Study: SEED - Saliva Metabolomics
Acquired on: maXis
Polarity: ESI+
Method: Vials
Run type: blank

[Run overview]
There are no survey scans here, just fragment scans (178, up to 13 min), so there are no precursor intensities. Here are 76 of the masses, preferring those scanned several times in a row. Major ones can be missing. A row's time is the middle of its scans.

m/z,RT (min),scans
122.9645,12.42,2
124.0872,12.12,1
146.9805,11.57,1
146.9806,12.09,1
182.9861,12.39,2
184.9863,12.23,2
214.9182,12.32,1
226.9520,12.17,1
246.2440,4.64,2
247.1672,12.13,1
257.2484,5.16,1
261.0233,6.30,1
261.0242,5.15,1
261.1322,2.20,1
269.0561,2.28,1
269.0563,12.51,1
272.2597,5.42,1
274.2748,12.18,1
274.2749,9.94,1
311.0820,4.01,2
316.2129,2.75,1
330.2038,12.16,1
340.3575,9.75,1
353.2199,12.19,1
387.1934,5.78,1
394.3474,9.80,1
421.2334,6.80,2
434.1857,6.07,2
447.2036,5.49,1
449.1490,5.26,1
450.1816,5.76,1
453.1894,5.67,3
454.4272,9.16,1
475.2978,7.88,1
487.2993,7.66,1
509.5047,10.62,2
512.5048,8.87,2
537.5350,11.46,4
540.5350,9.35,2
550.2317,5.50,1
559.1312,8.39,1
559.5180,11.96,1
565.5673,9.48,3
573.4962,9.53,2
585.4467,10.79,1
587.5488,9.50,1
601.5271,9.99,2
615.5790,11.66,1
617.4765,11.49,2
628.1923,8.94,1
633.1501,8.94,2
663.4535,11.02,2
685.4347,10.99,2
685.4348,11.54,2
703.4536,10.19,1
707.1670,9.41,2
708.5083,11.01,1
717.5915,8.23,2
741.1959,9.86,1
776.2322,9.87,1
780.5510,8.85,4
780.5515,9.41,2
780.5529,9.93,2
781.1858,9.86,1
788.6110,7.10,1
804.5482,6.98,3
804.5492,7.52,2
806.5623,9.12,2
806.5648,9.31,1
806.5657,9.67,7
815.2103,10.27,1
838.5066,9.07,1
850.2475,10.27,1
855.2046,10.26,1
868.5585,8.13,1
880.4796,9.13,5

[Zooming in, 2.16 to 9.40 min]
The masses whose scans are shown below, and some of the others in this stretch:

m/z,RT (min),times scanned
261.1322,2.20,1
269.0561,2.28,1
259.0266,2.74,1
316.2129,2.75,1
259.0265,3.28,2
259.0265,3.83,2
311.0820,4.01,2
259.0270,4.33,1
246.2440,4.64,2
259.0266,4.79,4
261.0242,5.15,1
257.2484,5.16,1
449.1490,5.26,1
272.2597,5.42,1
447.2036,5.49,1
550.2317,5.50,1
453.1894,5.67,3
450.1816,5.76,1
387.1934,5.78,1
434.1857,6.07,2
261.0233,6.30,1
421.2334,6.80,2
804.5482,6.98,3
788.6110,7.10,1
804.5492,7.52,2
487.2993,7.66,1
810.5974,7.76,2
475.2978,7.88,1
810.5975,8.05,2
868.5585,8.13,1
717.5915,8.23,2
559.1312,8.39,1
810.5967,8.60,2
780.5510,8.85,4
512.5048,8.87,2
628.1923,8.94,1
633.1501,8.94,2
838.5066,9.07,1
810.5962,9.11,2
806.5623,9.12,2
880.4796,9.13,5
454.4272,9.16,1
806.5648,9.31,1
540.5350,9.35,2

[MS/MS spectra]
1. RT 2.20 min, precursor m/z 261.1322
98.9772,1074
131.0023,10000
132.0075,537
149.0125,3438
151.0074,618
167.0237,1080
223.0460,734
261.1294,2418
Best ion formula, uncertain: C10H22NaO6+. Another ion of the same compound would help confirm this. Much of the strong signal is not assigned to this ion.

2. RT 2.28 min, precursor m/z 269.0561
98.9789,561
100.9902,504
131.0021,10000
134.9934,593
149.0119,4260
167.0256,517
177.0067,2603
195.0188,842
Likely metal adduct ion.

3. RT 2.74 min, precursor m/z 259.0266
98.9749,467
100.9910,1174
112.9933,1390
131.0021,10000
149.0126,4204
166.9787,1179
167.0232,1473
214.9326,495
Likely metal adduct ion.

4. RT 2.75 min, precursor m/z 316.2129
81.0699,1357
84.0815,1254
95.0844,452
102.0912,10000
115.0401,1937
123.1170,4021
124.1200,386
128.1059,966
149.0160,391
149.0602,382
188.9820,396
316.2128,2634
Ion C16H30NO5+, likely [M+H]+ of C16H29NO5; structure open. Likely class: Fatty Acyls.
Assigned peaks: 316.2128 C16H30NO5+ (precursor); 128.1059 C7H14NO+ loss of C9H16O4; 123.1170 C9H15+ loss of C7H15NO5; 115.0401 C5H7O3+; 102.0912 C5H12NO+; 95.0844 C7H11+; 84.0815 C5H10N+; 81.0699 C6H9+
Structure candidates for C16H29NO5 [M+H]+, most likely first: COC(=O)CCC(=O)OCCN1C(C)(C)CC(O)CC1(C)C, p=0.11; CC1(C)CC(OC(=O)CCCC(=O)O)CC(C)(C)N1CCO (in silico), p=0.03; COC(=O)CCC(=O)OC1CC(C)(C)N(CCO)C(C)(C)C1 (in silico), p=0.03; something else, p=0.83

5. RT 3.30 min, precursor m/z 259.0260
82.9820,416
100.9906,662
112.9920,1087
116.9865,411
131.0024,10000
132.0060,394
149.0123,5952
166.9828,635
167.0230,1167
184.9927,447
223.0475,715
Likely metal adduct ion.

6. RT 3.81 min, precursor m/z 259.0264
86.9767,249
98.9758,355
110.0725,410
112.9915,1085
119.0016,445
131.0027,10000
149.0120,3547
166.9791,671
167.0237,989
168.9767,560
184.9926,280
Likely metal adduct ion.

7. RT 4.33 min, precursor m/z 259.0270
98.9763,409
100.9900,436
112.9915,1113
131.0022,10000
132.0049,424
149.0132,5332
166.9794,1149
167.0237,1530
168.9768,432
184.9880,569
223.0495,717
Likely metal adduct ion.

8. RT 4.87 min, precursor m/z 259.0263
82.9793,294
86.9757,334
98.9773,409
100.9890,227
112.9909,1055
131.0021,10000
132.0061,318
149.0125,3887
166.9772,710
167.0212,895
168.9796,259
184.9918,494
Likely metal adduct ion.

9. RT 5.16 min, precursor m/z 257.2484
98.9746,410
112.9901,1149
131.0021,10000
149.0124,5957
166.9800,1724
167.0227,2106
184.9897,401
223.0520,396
Best ion formula, uncertain: C16H33O2+. Much of the strong signal is not assigned to this ion.

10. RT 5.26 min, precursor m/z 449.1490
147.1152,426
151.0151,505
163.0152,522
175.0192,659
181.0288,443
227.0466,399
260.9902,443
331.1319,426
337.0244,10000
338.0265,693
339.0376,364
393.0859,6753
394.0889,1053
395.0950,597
[M+H]+ of C19H30O8P2; best candidate, uncertain: CC(C)(C)c1ccc(OP2(=O)OCC3(COP(=O)(O)OC3)CO2)c(C(C)(C)C)c1.
Assigned peaks: 393.0859 C15H23O8P2+ loss of C4H8; 337.0244 C11H15O8P2+ loss of C8H16; 163.0152 C5H8O4P+; 151.0151 C4H8O4P+
Structure candidates for C19H30O8P2 [M+H]+, most likely first: CC(C)(C)c1ccc(OP2(=O)OCC3(COP(=O)(O)OC3)CO2)c(C(C)(C)C)c1, p=0.54; something else, p=0.46

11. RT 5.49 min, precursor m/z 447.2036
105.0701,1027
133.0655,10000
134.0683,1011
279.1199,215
Ion C24H31O8+, likely [M+H]+ of C24H30O8; structure open.
Assigned peaks: 133.0655 C9H9O+; 105.0701 C8H9+

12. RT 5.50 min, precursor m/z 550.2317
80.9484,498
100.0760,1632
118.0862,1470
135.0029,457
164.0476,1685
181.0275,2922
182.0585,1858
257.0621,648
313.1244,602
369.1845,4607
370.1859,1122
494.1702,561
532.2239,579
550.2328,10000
Neutral losses: H2O to 532.2239, C4H8 to 494.1702.

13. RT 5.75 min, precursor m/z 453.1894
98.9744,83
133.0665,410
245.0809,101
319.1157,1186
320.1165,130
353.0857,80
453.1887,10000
Ion C24H30NaO7+, likely [M+Na]+ of C24H30O7; structure open. Likely class: Benzene and substituted derivatives. Another ion of the same compound would help confirm this.
Assigned peaks: 453.1887 C24H30NaO7+ (precursor); 133.0665 C9H9O+

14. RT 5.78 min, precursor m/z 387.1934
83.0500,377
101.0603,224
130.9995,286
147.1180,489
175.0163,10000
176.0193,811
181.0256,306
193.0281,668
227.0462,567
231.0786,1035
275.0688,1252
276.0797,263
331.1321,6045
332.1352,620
Best ion formula, uncertain: C19H32O6P+.
Assigned peaks: 331.1321 C15H24O6P+ loss of C4H8; 275.0688 C11H16O6P+ loss of C8H16; 231.0786 C10H16O4P+ loss of C9H16O2; 227.0462 C10H12O4P+ loss of C9H20O2; 175.0163 C6H8O4P+; 147.1180 C11H15+
Structure candidates for C19H31O6P [M+H]+, most likely first: CC(C)(C)c1ccc(OP2(=O)OCC(CO)(CO)CO2)c(C(C)(C)C)c1 (in silico), p=0.18; something else, p=0.82

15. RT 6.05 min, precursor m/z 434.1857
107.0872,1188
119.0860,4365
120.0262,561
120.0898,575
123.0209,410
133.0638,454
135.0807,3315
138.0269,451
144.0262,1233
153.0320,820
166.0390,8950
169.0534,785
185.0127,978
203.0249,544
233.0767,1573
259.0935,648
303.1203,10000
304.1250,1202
Unassigned.

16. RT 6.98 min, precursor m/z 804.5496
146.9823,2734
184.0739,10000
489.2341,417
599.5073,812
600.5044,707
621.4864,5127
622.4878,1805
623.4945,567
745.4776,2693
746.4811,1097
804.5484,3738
The ion is C44H80NNaO8P+. Likely class: Glycerophospholipids.
Assigned peaks: 804.5484 C44H80NNaO8P+ (precursor); 745.4776 C41H71NaO8P+ loss of C3H9N; 146.9823 C2H5NaO4P+

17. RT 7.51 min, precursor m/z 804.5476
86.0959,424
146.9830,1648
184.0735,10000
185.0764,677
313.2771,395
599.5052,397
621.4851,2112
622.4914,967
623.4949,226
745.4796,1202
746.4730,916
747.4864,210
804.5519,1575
The ion is C44H80NNaO8P+. Likely class: Glycerophospholipids.
Assigned peaks: 804.5519 C44H80NNaO8P+ (precursor); 746.4730 C40H70NNaO8P+ loss of C4H10; 745.4796 C41H71NaO8P+ loss of C3H9N; 86.0959 C5H12N+

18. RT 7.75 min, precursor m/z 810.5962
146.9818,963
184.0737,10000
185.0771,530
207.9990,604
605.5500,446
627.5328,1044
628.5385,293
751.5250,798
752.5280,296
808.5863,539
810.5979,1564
The ion is C44H86NNaO8P+. Likely class: Glycerophospholipids.
Assigned peaks: 810.5979 C44H86NNaO8P+ (precursor); 751.5250 C41H77NaO8P+ loss of C3H9N; 146.9818 C2H5NaO4P+

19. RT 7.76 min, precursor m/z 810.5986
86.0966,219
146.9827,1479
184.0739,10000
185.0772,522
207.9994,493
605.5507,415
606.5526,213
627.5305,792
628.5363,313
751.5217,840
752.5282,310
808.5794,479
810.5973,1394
The ion is C44H86NNaO8P+. Likely class: Glycerophospholipids.
Assigned peaks: 810.5973 C44H86NNaO8P+ (precursor); 751.5217 C41H77NaO8P+ loss of C3H9N; 146.9827 C2H5NaO4P+

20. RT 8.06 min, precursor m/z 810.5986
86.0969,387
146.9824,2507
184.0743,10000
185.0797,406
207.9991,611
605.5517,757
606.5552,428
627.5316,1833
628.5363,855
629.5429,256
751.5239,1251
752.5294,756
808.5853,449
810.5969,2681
The ion is C44H86NNaO8P+. Likely class: Glycerophospholipids.
Assigned peaks: 810.5969 C44H86NNaO8P+ (precursor); 751.5239 C41H77NaO8P+ loss of C3H9N; 146.9824 C2H5NaO4P+

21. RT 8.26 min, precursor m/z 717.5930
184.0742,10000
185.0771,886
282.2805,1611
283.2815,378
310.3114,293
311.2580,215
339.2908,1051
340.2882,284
Lipid: SM 35:1;O2 (C40H81N2O6P, [M+H]+).
Assigned peaks: 282.2805 C18H36NO+; 184.0742 C5H15NO4P+

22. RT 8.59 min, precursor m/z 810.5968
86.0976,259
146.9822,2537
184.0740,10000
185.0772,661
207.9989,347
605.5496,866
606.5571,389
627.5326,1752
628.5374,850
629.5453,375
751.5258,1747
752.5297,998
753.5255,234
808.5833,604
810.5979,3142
The ion is C44H86NNaO8P+. Likely class: Glycerophospholipids.
Assigned peaks: 810.5979 C44H86NNaO8P+ (precursor); 751.5258 C41H77NaO8P+ loss of C3H9N; 146.9822 C2H5NaO4P+

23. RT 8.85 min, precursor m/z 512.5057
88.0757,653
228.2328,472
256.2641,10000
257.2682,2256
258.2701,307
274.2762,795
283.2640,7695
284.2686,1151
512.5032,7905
The ion is C32H66NO3+.
Assigned peaks: 512.5032 C32H66NO3+ (precursor); 283.2640 C18H35O2+; 274.2762 C16H36NO2+; 256.2641 C16H34NO+; 228.2328 C14H30NO+; 88.0757 C4H10NO+

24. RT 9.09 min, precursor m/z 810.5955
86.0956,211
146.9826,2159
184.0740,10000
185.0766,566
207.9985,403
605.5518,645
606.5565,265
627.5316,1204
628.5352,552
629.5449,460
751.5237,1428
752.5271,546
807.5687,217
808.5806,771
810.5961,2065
The ion is C44H86NNaO8P+.
Assigned peaks: 810.5961 C44H86NNaO8P+ (precursor); 751.5237 C41H77NaO8P+ loss of C3H9N; 207.9985 C3H8NNaO6P+; 146.9826 C2H5NaO4P+

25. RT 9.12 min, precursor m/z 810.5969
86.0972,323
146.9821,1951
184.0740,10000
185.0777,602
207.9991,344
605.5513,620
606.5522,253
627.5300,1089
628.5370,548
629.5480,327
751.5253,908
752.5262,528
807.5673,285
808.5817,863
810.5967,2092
The ion is C44H86NNaO8P+. Likely class: Glycerophospholipids.
Assigned peaks: 810.5967 C44H86NNaO8P+ (precursor); 752.5262 C40H76NNaO8P+ loss of C4H10; 751.5253 C41H77NaO8P+ loss of C3H9N; 146.9821 C2H5NaO4P+

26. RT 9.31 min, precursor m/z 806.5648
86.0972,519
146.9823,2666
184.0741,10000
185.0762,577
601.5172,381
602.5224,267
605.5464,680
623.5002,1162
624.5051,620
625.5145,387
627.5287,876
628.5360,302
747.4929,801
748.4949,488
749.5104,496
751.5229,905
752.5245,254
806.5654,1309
Ion C46H81NO8P+, likely [M+H]+ of C46H80NO8P; structure open. Likely class: Glycerophospholipids.
Assigned peaks: 806.5654 C46H81NO8P+ (precursor); 751.5229 C43H76O8P+ loss of C3H5N; 749.5104 C43H74O8P+ loss of C3H7N; 748.4949 C42H71NO8P+ loss of C4H10; 747.4929 C43H72O8P+ loss of C3H9N; 184.0741 C5H15NO4P+; 86.0972 C5H12N+

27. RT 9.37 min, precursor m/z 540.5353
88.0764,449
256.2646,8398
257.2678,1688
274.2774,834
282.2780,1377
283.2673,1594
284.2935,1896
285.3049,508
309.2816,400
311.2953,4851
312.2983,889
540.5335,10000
The ion is C34H70NO3+.
Assigned peaks: 540.5335 C34H70NO3+ (precursor); 311.2953 C20H39O2+; 284.2935 C18H38NO+; 282.2780 C18H36NO+; 256.2646 C16H34NO+; 88.0764 C4H10NO+

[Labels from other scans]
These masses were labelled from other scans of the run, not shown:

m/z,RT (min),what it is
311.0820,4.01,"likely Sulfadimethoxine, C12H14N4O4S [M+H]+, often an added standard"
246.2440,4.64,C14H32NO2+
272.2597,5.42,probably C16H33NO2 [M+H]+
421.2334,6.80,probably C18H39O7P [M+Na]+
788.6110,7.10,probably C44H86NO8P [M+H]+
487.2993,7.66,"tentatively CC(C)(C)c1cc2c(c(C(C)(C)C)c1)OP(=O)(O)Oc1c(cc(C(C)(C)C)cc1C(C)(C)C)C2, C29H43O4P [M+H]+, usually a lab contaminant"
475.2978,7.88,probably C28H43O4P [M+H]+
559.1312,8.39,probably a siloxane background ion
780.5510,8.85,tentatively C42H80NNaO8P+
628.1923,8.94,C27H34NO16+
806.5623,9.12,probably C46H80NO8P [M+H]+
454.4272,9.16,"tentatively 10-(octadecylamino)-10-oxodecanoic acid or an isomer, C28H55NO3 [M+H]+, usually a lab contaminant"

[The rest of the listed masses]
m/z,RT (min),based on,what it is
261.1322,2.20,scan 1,tentatively C10H22NaO6+ (the spectrum may be mixed)
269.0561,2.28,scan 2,probably a metal adduct ion
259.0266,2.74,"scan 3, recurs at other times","probably a metal adduct ion (perhaps background, or a peak's tail)"
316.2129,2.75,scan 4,probably C16H29NO5 [M+H]+
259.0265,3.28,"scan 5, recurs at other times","probably a metal adduct ion (perhaps background, or a peak's tail)"
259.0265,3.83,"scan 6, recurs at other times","probably a metal adduct ion (perhaps background, or a peak's tail)"
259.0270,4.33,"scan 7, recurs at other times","probably a metal adduct ion (perhaps background, or a peak's tail)"
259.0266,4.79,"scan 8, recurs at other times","probably a metal adduct ion (perhaps background, or a peak's tail)"
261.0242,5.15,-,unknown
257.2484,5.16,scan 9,tentatively C16H33O2+ (the spectrum may be mixed)
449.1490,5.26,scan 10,"tentatively CC(C)(C)c1ccc(OP2(=O)OCC3(COP(=O)(O)OC3)CO2)c(C(C)(C)C)c1, C19H30O8P2 [M+H]+, usually a lab contaminant"
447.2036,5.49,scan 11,probably C24H30O8 [M+H]+
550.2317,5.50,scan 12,unknown
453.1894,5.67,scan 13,probably C24H30O7 [M+Na]+
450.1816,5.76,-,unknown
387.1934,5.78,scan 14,tentatively C19H32O6P+
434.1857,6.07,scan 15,unknown
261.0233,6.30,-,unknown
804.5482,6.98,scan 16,C44H80NNaO8P+
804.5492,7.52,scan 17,C44H80NNaO8P+
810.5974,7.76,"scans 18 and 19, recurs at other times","C44H86NNaO8P+ (perhaps background, or a peak's tail)"
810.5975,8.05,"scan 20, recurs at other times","C44H86NNaO8P+ (perhaps background, or a peak's tail)"
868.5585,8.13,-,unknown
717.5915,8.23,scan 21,"SM 35:1;O2, C40H81N2O6P [M+H]+"
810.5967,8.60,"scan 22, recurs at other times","C44H86NNaO8P+ (perhaps background, or a peak's tail)"
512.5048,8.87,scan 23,C32H66NO3+
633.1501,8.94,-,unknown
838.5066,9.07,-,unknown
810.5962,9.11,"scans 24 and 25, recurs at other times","C44H86NNaO8P+ (perhaps background, or a peak's tail)"
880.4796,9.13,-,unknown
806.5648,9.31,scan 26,probably C46H80NO8P [M+H]+
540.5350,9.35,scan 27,C34H70NO3+